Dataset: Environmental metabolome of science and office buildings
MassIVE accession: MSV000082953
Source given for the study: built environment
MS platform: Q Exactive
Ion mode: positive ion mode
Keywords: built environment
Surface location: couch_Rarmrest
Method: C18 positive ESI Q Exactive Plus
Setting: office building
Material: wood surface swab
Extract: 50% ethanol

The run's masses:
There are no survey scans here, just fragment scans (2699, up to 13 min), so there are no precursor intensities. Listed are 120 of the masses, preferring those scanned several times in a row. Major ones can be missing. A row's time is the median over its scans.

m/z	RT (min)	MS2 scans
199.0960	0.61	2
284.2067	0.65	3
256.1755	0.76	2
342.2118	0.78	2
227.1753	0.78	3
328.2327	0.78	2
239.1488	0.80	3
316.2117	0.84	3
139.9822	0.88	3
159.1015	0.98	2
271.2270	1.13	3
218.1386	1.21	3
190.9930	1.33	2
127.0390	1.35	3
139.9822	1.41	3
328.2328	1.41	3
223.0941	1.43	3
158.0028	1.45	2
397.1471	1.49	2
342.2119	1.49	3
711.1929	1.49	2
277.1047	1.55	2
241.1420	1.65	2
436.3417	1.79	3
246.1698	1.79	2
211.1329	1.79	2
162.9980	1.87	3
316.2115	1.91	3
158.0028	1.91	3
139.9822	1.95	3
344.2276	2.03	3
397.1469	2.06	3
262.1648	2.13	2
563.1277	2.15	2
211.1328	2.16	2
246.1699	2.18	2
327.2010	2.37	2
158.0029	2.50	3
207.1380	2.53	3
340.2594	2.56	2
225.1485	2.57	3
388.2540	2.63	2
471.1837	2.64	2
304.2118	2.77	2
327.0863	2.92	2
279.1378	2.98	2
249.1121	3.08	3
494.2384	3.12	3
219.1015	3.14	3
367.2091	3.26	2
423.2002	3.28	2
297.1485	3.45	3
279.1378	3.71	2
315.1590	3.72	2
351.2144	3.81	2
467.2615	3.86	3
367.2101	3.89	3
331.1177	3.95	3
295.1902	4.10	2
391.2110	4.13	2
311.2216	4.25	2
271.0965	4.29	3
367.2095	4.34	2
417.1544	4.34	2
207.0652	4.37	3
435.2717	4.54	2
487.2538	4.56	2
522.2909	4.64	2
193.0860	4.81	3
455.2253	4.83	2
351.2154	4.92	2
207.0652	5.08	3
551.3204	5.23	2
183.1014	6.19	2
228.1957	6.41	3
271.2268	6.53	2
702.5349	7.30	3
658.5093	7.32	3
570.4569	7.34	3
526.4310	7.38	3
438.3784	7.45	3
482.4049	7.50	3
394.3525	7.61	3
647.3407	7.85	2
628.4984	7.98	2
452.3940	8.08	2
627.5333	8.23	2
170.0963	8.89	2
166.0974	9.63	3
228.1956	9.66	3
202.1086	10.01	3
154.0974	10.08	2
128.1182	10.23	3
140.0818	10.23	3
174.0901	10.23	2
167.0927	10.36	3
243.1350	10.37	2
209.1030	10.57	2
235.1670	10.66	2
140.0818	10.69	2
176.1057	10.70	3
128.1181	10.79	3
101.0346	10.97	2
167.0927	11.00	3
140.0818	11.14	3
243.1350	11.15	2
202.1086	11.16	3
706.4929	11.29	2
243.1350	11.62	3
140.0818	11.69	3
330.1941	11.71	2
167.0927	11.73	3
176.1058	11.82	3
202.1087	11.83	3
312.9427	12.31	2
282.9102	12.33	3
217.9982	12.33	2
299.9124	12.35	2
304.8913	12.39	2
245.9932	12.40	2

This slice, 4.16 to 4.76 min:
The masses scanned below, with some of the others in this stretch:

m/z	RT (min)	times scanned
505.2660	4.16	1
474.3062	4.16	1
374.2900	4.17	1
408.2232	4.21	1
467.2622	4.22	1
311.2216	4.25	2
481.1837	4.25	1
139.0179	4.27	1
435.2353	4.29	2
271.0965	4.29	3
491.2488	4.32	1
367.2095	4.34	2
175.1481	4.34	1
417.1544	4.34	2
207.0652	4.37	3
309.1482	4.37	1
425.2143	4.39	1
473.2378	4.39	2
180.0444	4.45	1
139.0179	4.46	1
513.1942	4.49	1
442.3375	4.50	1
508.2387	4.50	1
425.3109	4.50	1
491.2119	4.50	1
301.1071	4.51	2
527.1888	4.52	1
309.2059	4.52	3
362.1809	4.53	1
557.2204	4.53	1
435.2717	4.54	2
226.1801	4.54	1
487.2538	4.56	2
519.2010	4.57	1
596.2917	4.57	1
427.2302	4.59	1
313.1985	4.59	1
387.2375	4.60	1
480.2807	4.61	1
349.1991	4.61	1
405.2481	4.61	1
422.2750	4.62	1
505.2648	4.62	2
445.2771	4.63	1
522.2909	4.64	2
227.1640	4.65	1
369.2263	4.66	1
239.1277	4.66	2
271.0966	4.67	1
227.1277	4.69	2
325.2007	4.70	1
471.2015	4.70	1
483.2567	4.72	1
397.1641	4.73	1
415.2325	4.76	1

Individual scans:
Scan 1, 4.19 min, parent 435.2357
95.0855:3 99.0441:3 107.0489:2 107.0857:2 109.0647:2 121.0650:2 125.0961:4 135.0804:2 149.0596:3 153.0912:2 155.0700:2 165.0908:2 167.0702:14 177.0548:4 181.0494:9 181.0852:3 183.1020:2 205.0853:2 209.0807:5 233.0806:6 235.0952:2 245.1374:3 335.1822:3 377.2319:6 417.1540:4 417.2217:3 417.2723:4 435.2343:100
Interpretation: Ion formula probably C22H36NaO7+. Confidence 0.56.
Peak assignments: 435.2343: C22H36NaO7+ precursor; 377.2319: C22H33O5+; 335.1822: C17H28NaO5+; 245.1374: C12H21O5+; 233.0806: C13H13O4+; 209.0807: C11H13O4+; 205.0853: C12H13O3+; 183.1020: C10H15O3+; 181.0852: C10H13O3+; 181.0494: C9H9O4+; 177.0548: C10H9O3+; 167.0702: C9H11O3+; 165.0908: C10H13O2+; 155.0700: C8H11O3+; 153.0912: C9H13O2+; 149.0596: C9H9O2+; 135.0804: C9H11O+; 125.0961: C8H13O+; 121.0650: C8H9O+; 109.0647: C7H9O+; 107.0857: C8H11+; 107.0489: C7H7O+; 99.0441: C5H7O2+; 95.0855: C7H11+

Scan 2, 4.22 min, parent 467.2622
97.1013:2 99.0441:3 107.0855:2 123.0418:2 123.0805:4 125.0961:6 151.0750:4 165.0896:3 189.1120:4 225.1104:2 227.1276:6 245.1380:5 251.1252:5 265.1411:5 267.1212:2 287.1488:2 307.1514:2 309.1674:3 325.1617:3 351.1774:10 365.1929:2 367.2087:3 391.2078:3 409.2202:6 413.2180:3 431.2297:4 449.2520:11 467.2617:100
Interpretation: Ion formula probably C23H40NaO8+. A better scan would help confirm this. Confidence 0.71.
Peak assignments: 467.2617: C23H40NaO8+ precursor; 449.2520: C23H38NaO7+ (loss of H2O); 409.2202: C20H34NaO7+ (loss of C3H6O); 391.2078: C20H32NaO6+ (loss of C3H8O2); 367.2087: C18H32NaO6+; 365.1929: C18H30NaO6+; 351.1774: C17H28NaO6+; 325.1617: C15H26NaO6+; 309.1674: C15H26NaO5+; 307.1514: C15H24NaO5+; 287.1488: C14H23O6+; 267.1212: C12H20NaO5+; 265.1411: C13H22NaO4+; 251.1252: C12H20NaO4+; 245.1380: C12H21O5+; 227.1276: C12H19O4+; 225.1104: C10H18NaO4+; 189.1120: C9H17O4+; 151.0750: C9H11O2+; 125.0961: C8H13O+; 123.0805: C8H11O+; 123.0418: C5H8NaO2+; 107.0855: C8H11+; 99.0441: C5H7O2+; 97.1013: C7H13+

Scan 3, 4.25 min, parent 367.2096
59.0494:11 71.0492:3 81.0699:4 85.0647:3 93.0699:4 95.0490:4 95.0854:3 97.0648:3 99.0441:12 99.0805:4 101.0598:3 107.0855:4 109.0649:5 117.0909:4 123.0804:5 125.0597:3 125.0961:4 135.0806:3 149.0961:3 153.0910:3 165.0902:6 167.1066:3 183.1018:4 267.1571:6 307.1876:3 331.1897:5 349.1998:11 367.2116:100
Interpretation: Precursor loses H2O to 349.1998, C2H4O2 to 307.1876. Low-mass fragments fit 153.0910 C9H13O2+, 149.0961 C10H13O+, 135.0806 C9H11O+, 125.0961 C8H13O+, 125.0597 C7H9O2+, 123.0804 C8H11O+, 117.0909 C6H13O2+, 109.0649 C7H9O+, 107.0855 C8H11+, 101.0598 C5H9O2+, 99.0805 C6H11O+, 99.0441 C5H7O2+, 97.0648 C6H9O+, 95.0854 C7H11+, 95.0490 C6H7O+, 93.0699 C7H9+, 85.0647 C5H9O+, 81.0699 C6H9+, 71.0492 C4H7O+, 59.0494 C3H7O+.

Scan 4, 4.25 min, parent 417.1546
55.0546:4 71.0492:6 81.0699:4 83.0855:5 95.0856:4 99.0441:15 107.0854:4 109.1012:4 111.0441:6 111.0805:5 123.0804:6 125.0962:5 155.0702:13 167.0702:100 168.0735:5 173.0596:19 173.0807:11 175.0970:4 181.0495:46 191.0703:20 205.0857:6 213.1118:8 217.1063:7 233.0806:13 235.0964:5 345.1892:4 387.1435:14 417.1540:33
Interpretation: Ion C22H25O8+, likely [M+H]+ of C22H24O8; structure open. Confidence 0.78.
Candidates, with the chance of each: 0.07 COc1cc(C2OCC3C(c4cc(OC)c5c(c4)OCO5)OCC23)cc(OC)c1O as [M+H]+; 0.04 COc1cc(C2OCC3C(c4cc(OC)c(O)c(OC)c4)OCC23)cc(C=O)c1O as [M+H]+; 0.04 Ciwujiatone, COc1cc(C(=O)C2COC(c3cc(OC)c(O)c(OC)c3)C2CO)cc(OC)c1O as [M+H-H2O]+; 0.04 1-Acetoxypinoresinol, COc1cc(C2OCC3(OC(C)=O)C(c4ccc(O)c(OC)c4)OCC23)ccc1O as [M+H]+; 0.81 other
Peak assignments: 417.1540: C22H25O8+ precursor; 387.1435: C21H23O7+ (loss of CH2O); 235.0964: C13H15O4+; 233.0806: C13H13O4+; 217.1063: C10H17O5+; 213.1118: C11H17O4+; 205.0857: C12H13O3+; 191.0703: C11H11O3+; 181.0495: C9H9O4+; 173.0807: C8H13O4+; 173.0596: C11H9O2+; 167.0702: C9H11O3+; 155.0702: C8H11O3+; 125.0962: C8H13O+; 123.0804: C8H11O+; 111.0805: C7H11O+; 111.0441: C6H7O2+; 99.0441: C5H7O2+; 95.0856: C7H11+; 83.0855: C6H11+; 71.0492: C4H7O+

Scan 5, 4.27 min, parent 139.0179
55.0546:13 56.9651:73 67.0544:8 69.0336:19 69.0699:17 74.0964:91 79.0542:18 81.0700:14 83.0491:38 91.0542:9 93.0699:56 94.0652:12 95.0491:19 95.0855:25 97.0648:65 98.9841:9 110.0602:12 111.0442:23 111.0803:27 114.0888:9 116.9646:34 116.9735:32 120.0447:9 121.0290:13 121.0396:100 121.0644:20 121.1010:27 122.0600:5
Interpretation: Low-mass fragments fit 55.0546 C4H7+.

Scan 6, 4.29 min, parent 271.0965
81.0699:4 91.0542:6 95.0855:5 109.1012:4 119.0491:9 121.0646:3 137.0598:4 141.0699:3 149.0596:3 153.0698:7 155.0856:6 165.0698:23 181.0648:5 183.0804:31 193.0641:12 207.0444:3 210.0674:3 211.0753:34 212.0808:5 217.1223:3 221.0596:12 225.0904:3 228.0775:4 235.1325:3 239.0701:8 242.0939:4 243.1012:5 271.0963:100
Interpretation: [M+H]+ of C16H14O4; a weak lead is COc1cc(C=Cc2ccc(O)c(C=O)c2)ccc1O or something close to it. Confidence 0.51.
Candidates for C16H14O4 [M+H]+, with the chance of each: 0.12 COc1cc(C=Cc2ccc(O)c(C=O)c2)ccc1O; 0.05 COc1cc(C=Cc2ccc(O)cc2)cc(C=O)c1O (in silico); 0.83 other
Peak assignments: 271.0963: C16H15O4+ precursor; 243.1012: C15H15O3+ (loss of CO); 242.0939: C15H14O3+•; 239.0701: C15H11O3+ (loss of CH4O); 228.0775: C14H12O3+•; 225.0904: C15H13O2+ (loss of CH2O2); 221.0596: C15H9O2+; 211.0753: C14H11O2+ (loss of C2H4O2); 193.0641: C14H9O+ (loss of C2H6O3); 183.0804: C13H11O+ (loss of C3H4O3); 181.0648: C13H9O+ (loss of C3H6O3); 165.0698: C13H9+; 155.0856: C12H11+; 153.0698: C12H9+; 149.0596: C9H9O2+; 141.0699: C11H9+; 137.0598: C8H9O2+; 121.0646: C8H9O+; 119.0491: C8H7O+; 91.0542: C7H7+; 81.0699: C6H9+

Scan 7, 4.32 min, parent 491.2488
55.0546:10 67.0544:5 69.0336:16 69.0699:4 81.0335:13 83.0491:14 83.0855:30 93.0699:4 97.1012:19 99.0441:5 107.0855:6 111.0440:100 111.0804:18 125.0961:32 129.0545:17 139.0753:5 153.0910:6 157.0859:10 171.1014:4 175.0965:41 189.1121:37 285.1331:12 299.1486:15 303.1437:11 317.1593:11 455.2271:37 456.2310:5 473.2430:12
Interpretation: Ion C23H39O11+, likely [M+H]+ of C23H38O11; structure open. Confidence 0.87.
Peak assignments: 455.2271: C23H35O9+ (loss of 2 H2O); 317.1593: C15H25O7+; 303.1437: C14H23O7+; 299.1486: C15H23O6+; 285.1331: C14H21O6+; 189.1121: C9H17O4+; 175.0965: C8H15O4+; 171.1014: C9H15O3+; 157.0859: C8H13O3+; 153.0910: C9H13O2+; 139.0753: C8H11O2+; 129.0545: C6H9O3+; 125.0961: C8H13O+; 111.0804: C7H11O+; 111.0440: C6H7O2+; 107.0855: C8H11+; 99.0441: C5H7O2+; 97.1012: C7H13+; 93.0699: C7H9+; 83.0855: C6H11+; 83.0491: C5H7O+; 81.0335: C5H5O+; 69.0699: C5H9+; 69.0336: C4H5O+; 67.0544: C5H7+; 55.0546: C4H7+

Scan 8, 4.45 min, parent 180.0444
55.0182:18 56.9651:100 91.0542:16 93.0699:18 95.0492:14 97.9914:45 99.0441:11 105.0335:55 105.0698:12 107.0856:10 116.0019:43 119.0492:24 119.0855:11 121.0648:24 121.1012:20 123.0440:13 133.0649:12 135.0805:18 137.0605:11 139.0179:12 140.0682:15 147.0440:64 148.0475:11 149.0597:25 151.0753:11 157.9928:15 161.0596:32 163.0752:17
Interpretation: Reads as calcium adduct ion (CaC6H10N3O+). Confidence 0.50.

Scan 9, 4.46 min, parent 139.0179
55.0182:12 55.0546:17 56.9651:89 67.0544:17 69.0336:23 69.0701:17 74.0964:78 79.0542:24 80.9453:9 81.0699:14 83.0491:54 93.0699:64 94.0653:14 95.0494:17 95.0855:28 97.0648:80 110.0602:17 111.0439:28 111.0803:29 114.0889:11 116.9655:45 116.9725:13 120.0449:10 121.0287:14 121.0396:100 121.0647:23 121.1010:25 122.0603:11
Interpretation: Low-mass fragments fit 55.0546 C4H7+.

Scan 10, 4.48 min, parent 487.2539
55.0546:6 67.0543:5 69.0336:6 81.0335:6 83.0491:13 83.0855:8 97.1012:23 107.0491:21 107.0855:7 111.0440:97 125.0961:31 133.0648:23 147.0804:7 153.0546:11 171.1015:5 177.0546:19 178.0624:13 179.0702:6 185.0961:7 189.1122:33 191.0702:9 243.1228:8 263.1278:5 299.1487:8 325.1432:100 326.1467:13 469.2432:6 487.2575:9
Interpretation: Ion formula C24H39O10+; adduct and structure open. Another ion of the same compound would help confirm this. Confidence 0.92.
Peak assignments: 487.2575: C24H39O10+ precursor; 469.2432: C24H37O9+ (loss of H2O); 299.1487: C15H23O6+; 263.1278: C15H19O4+; 243.1228: C12H19O5+; 191.0702: C11H11O3+; 189.1122: C9H17O4+; 185.0961: C13H13O+; 179.0702: C10H11O3+; 178.0624: C10H10O3+•; 177.0546: C10H9O3+; 171.1015: C9H15O3+; 153.0546: C8H9O3+; 147.0804: C10H11O+; 133.0648: C9H9O+; 125.0961: C8H13O+; 111.0440: C6H7O2+; 107.0855: C8H11+; 107.0491: C7H7O+; 97.1012: C7H13+; 83.0855: C6H11+; 83.0491: C5H7O+; 81.0335: C5H5O+; 69.0336: C4H5O+; 67.0543: C5H7+; 55.0546: C4H7+

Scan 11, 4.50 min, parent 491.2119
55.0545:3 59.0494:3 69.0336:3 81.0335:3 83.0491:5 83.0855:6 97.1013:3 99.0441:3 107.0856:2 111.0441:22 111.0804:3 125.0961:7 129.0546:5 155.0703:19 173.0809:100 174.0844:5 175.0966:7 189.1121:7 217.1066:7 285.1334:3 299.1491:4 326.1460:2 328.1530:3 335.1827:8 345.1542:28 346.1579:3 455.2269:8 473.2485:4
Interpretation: Ion formula probably C22H35O12+. Confidence 0.84.
Candidates for C22H34O12 [M+H]+, with the chance of each: 0.19 O=C(O)CCCCC(=O)OCCOC(=O)CCCCC(=O)OCCOC(=O)CCCCC(=O)O (in silico); 0.81 other
Peak assignments: 345.1542: C16H25O8+; 217.1066: C10H17O5+; 189.1121: C9H17O4+; 175.0966: C8H15O4+; 173.0809: C8H13O4+; 155.0703: C8H11O3+; 129.0546: C6H9O3+; 125.0961: C8H13O+; 111.0441: C6H7O2+; 83.0855: C6H11+; 83.0491: C5H7O+

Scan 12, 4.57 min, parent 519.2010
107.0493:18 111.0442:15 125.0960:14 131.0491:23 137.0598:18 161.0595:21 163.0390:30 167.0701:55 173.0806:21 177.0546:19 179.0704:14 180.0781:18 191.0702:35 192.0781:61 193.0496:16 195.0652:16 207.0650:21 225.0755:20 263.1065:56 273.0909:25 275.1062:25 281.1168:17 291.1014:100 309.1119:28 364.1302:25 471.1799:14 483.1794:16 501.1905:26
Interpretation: Ion formula probably C30H31O8+. Confidence 0.89.
Peak assignments: 501.1905: C30H29O7+ (loss of H2O); 483.1794: C30H27O6+ (loss of 2 H2O); 471.1799: C29H27O6+ (loss of CH4O2); 364.1302: C22H20O5+•; 309.1119: C19H17O4+; 291.1014: C19H15O3+; 281.1168: C18H17O3+; 275.1062: C19H15O2+; 273.0909: C19H13O2+; 263.1065: C18H15O2+; 225.0755: C11H13O5+; 207.0650: C11H11O4+; 195.0652: C10H11O4+; 193.0496: C10H9O4+; 192.0781: C11H12O3+•; 191.0702: C11H11O3+; 180.0781: C10H12O3+•; 179.0704: C10H11O3+; 177.0546: C10H9O3+; 173.0806: C8H13O4+; 167.0701: C9H11O3+; 163.0390: C9H7O3+; 161.0595: C10H9O2+; 137.0598: C8H9O2+; 131.0491: C9H7O+; 125.0960: C8H13O+; 111.0442: C6H7O2+; 107.0493: C7H7O+

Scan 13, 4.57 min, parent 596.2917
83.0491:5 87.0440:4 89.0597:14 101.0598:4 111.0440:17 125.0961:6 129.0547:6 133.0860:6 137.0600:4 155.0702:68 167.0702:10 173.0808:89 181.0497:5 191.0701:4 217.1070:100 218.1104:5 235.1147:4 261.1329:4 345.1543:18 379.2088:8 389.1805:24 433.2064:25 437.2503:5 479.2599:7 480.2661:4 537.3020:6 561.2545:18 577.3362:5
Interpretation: Ion C26H46NO14+, likely [M+NH4]+ of C26H42O14; structure open. Confidence 0.90. Class: Carboxylic acids and derivatives.
Candidates for C26H42O14 [M+NH4]+, with the chance of each: 0.19 O=C(O)CCCCC(=O)OCCOCCOC(=O)CCCCC(=O)OCCOCCOC(=O)CCCCC(=O)O (in silico); 0.81 other
Peak assignments: 561.2545: C26H41O13+ (loss of H2O + NH3); 433.2064: C20H33O10+; 389.1805: C18H29O9+; 345.1543: C16H25O8+; 261.1329: C12H21O6+; 217.1070: C10H17O5+; 191.0701: C11H11O3+; 181.0497: C9H9O4+; 173.0808: C8H13O4+; 167.0702: C9H11O3+; 155.0702: C8H11O3+; 137.0600: C8H9O2+; 133.0860: C6H13O3+; 129.0547: C6H9O3+; 125.0961: C8H13O+; 111.0440: C6H7O2+; 89.0597: C4H9O2+; 87.0440: C4H7O2+; 83.0491: C5H7O+

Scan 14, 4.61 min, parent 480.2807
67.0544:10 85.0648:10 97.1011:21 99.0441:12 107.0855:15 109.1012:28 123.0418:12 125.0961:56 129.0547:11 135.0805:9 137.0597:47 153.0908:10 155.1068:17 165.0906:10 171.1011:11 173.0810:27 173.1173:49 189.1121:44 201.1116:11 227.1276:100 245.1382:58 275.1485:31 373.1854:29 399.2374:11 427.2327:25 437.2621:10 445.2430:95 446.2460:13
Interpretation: Ion formula probably C22H42NO10+.
Peak assignments: 445.2430: C22H37O9+ (loss of H2O + NH3); 427.2327: C22H35O8+ (loss of 2 H2O + NH3); 399.2374: C21H35O7+; 275.1485: C13H23O6+; 245.1382: C12H21O5+; 227.1276: C12H19O4+; 201.1116: C10H17O4+; 189.1121: C9H17O4+; 173.1173: C9H17O3+; 173.0810: C8H13O4+; 171.1011: C9H15O3+; 165.0906: C10H13O2+; 155.1068: C9H15O2+; 153.0908: C9H13O2+; 137.0597: C8H9O2+; 135.0805: C9H11O+; 129.0547: C6H9O3+; 125.0961: C8H13O+; 109.1012: C8H13+; 107.0855: C8H11+; 99.0441: C5H7O2+; 97.1011: C7H13+; 85.0648: C5H9O+; 67.0544: C5H7+

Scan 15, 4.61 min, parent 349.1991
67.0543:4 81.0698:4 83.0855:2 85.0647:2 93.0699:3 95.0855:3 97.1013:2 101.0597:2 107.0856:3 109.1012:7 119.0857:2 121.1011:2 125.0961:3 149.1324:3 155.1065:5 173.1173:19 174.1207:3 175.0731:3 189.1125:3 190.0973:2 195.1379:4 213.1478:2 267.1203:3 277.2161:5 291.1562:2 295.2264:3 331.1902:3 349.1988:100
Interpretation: Ion formula probably C18H30NaO5+. Confidence 0.67.
Peak assignments: 349.1988: C18H30NaO5+ precursor; 291.1562: C15H24NaO4+ (loss of C3H6O); 267.1203: C12H20NaO5+ (loss of C6H10); 213.1478: C12H21O3+; 195.1379: C12H19O2+; 189.1125: C9H17O4+; 175.0731: C9H12NaO2+; 173.1173: C9H17O3+; 155.1065: C9H15O2+; 149.1324: C11H17+; 125.0961: C8H13O+; 121.1011: C9H13+; 119.0857: C9H11+; 109.1012: C8H13+; 107.0856: C8H11+; 101.0597: C5H9O2+; 97.1013: C7H13+; 95.0855: C7H11+; 93.0699: C7H9+; 85.0647: C5H9O+; 83.0855: C6H11+; 81.0698: C6H9+; 67.0543: C5H7+

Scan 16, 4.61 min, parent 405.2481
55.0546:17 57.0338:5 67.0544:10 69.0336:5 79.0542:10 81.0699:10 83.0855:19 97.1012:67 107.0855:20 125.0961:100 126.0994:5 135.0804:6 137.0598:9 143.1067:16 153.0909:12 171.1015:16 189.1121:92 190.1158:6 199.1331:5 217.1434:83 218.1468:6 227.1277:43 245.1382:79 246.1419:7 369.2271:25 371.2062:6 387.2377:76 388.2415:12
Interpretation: Ion formula probably C20H37O8+.
Peak assignments: 387.2377: C20H35O7+ (loss of H2O); 371.2062: C19H31O7+; 369.2271: C20H33O6+ (loss of 2 H2O); 245.1382: C12H21O5+; 227.1277: C12H19O4+; 217.1434: C11H21O4+; 199.1331: C11H19O3+; 189.1121: C9H17O4+; 171.1015: C9H15O3+; 153.0909: C9H13O2+; 143.1067: C8H15O2+; 137.0598: C8H9O2+; 135.0804: C9H11O+; 125.0961: C8H13O+; 107.0855: C8H11+; 97.1012: C7H13+; 83.0855: C6H11+; 81.0699: C6H9+; 79.0542: C6H7+; 69.0336: C4H5O+; 67.0544: C5H7+; 57.0338: C3H5O+; 55.0546: C4H7+

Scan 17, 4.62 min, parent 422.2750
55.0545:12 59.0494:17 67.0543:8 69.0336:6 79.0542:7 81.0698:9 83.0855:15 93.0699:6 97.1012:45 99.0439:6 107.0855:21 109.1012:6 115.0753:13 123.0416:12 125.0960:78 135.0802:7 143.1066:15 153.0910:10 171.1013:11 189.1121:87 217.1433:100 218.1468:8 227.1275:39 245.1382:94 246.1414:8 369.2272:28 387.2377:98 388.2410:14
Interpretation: Ion formula probably C20H40NO8+.
Peak assignments: 387.2377: C20H35O7+ (loss of H2O + NH3); 369.2272: C20H33O6+ (loss of 2 H2O + NH3); 245.1382: C12H21O5+; 227.1275: C12H19O4+; 217.1433: C11H21O4+; 189.1121: C9H17O4+; 171.1013: C9H15O3+; 153.0910: C9H13O2+; 143.1066: C8H15O2+; 135.0802: C9H11O+; 125.0960: C8H13O+; 115.0753: C6H11O2+; 109.1012: C8H13+; 107.0855: C8H11+; 99.0439: C5H7O2+; 97.1012: C7H13+; 93.0699: C7H9+; 83.0855: C6H11+; 81.0698: C6H9+; 79.0542: C6H7+; 69.0336: C4H5O+; 67.0543: C5H7+; 59.0494: C3H7O+; 55.0545: C4H7+

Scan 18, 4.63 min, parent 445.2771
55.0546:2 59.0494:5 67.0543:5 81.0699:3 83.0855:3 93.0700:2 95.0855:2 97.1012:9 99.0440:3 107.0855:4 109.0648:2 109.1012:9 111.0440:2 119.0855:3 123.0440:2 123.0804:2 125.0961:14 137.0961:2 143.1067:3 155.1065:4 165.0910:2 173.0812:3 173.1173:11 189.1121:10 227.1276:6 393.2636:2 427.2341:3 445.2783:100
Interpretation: Ion C21H42NaO8+, likely [M+Na]+ of C21H42O8; structure open. Another ion of the same compound would help confirm this. Confidence 0.80.
Peak assignments: 445.2783: C21H42NaO8+ precursor; 227.1276: C12H19O4+; 189.1121: C9H17O4+; 173.1173: C9H17O3+; 173.0812: C8H13O4+; 165.0910: C10H13O2+; 155.1065: C9H15O2+; 143.1067: C8H15O2+; 137.0961: C9H13O+; 125.0961: C8H13O+; 123.0804: C8H11O+; 123.0440: C7H7O2+; 119.0855: C9H11+; 111.0440: C6H7O2+; 109.1012: C8H13+; 109.0648: C7H9O+; 107.0855: C8H11+; 99.0440: C5H7O2+; 97.1012: C7H13+; 95.0855: C7H11+; 93.0700: C7H9+; 83.0855: C6H11+; 81.0699: C6H9+; 67.0543: C5H7+; 59.0494: C3H7O+; 55.0546: C4H7+

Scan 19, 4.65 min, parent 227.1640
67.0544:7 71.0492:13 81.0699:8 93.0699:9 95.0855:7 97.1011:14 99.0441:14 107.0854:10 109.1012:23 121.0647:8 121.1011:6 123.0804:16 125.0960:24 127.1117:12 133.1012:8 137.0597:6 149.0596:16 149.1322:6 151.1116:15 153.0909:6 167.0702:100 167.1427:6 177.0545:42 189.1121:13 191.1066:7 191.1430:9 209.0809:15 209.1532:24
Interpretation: Ion C13H23O3+, likely [M+H]+ of C13H22O3; structure open.

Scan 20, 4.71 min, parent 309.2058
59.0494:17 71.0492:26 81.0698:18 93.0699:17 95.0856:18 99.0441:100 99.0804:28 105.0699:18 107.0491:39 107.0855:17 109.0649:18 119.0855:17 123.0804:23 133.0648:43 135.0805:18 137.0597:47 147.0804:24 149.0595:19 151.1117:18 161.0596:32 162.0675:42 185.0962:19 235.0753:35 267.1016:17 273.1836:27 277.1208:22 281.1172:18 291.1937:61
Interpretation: Ion C18H29O4+, likely [M+H]+ of C18H28O4; structure open. Confidence 0.77.
Peak assignments: 162.0675: C10H10O2+•; 161.0596: C10H9O2+; 151.1117: C10H15O+; 149.0595: C9H9O2+; 147.0804: C10H11O+; 137.0597: C8H9O2+; 135.0805: C9H11O+; 133.0648: C9H9O+; 123.0804: C8H11O+; 119.0855: C9H11+; 109.0649: C7H9O+; 107.0855: C8H11+; 107.0491: C7H7O+; 105.0699: C8H9+; 99.0804: C6H11O+; 99.0441: C5H7O2+; 95.0856: C7H11+; 93.0699: C7H9+; 81.0698: C6H9+; 71.0492: C4H7O+; 59.0494: C3H7O+

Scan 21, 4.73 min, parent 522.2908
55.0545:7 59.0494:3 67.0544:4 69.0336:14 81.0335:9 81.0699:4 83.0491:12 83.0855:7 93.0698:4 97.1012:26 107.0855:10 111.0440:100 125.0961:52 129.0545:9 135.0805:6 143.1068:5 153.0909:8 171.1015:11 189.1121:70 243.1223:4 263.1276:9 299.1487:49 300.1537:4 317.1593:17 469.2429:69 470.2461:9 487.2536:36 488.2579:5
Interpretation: Ion C24H44NO11+, likely [M+NH4]+ of C24H40O11; structure open. Confidence 0.80.
Peak assignments: 487.2536: C24H39O10+ (loss of H2O + NH3); 469.2429: C24H37O9+ (loss of 2 H2O + NH3); 317.1593: C15H25O7+; 299.1487: C15H23O6+; 263.1276: C15H19O4+; 243.1223: C12H19O5+; 189.1121: C9H17O4+; 171.1015: C9H15O3+; 153.0909: C9H13O2+; 143.1068: C8H15O2+; 135.0805: C9H11O+; 129.0545: C6H9O3+; 125.0961: C8H13O+; 111.0440: C6H7O2+; 107.0855: C8H11+; 97.1012: C7H13+; 93.0698: C7H9+; 83.0855: C6H11+; 83.0491: C5H7O+; 81.0699: C6H9+; 81.0335: C5H5O+; 69.0336: C4H5O+; 67.0544: C5H7+; 55.0545: C4H7+

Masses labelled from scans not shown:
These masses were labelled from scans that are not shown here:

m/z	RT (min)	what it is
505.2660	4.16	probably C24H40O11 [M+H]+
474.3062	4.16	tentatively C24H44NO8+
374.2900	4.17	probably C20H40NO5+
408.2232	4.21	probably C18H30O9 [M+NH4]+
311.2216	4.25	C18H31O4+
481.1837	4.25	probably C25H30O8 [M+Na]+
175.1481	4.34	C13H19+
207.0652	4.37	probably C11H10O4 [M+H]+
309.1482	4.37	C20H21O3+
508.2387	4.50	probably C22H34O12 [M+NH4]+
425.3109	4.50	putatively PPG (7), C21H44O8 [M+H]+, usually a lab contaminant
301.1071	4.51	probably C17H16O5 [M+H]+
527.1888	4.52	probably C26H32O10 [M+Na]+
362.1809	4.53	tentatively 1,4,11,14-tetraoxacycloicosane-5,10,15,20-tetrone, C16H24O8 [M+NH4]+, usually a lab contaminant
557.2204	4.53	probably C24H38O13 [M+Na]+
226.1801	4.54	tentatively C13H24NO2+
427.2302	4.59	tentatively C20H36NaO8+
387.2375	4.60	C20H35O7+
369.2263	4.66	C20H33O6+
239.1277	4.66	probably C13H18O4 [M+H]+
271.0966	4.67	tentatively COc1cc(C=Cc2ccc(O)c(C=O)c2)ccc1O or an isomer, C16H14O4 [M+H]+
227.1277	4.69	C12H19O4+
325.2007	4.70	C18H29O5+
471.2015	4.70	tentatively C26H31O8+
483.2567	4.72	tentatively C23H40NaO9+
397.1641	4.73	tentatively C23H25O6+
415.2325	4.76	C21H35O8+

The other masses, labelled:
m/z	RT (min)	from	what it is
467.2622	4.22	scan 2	tentatively C23H40NaO8+
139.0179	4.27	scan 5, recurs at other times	unknown (perhaps background, or a peak's tail)
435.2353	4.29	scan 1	tentatively C22H36NaO7+
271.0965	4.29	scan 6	tentatively COc1cc(C=Cc2ccc(O)c(C=O)c2)ccc1O or an isomer, C16H14O4 [M+H]+
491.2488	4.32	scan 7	probably C23H38O11 [M+H]+
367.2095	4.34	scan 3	unknown
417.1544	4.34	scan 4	probably C22H24O8 [M+H]+
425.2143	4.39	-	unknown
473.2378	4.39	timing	probably [M+H-H2O]+ of the molecule that gives 491.2488 (C23H38O11)
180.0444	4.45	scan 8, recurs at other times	probably a calcium adduct ion (perhaps background, or a peak's tail)
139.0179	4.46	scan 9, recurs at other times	unknown (perhaps background, or a peak's tail)
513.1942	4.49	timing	probably [M+Na]+ of the molecule that gives 508.2387 (C22H34O12)
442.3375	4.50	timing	probably [M+NH4]+ of the molecule that gives 425.3109 (putatively PPG (7)), usually a lab contaminant
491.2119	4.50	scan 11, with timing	probably [M+H]+ of the molecule that gives 508.2387 (C22H34O12)
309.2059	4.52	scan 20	probably C18H28O4 [M+H]+
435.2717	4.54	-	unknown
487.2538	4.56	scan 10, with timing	probably [M+H-H2O]+ of the molecule that gives 522.2909 (C24H40O11)
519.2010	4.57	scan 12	tentatively C30H31O8+
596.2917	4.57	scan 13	probably C26H42O14 [M+NH4]+
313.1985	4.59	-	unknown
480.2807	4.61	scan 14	tentatively C22H42NO10+
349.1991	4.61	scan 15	tentatively C18H30NaO5+
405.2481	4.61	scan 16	tentatively C20H37O8+
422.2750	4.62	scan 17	tentatively C20H40NO8+
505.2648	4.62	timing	probably [M+H]+ of the molecule that gives 522.2909 (C24H40O11)
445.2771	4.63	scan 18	probably C21H42O8 [M+Na]+
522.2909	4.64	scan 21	probably C24H40O11 [M+NH4]+
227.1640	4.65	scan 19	probably C13H22O3 [M+H]+

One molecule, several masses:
- At 4.32 min, 2 masses probably come from one molecule, C23H38O11: 491.2488 [M+H]+ and 473.2378 [M+H-H2O]+.
- At 4.50 min, 3 masses probably come from one molecule, C22H34O12: 508.2387 [M+NH4]+, 491.2119 [M+H]+ and 513.1942 [M+Na]+.
- At 4.50 min, 2 masses probably come from one molecule, putatively PPG (7) (C21H44O8), usually a lab contaminant: 425.3109 [M+H]+ and 442.3375 [M+NH4]+.
- At 4.64 min, 3 masses probably come from one molecule, C24H40O11: 522.2909 [M+NH4]+, 505.2648 [M+H]+ and 487.2538 [M+H-H2O]+.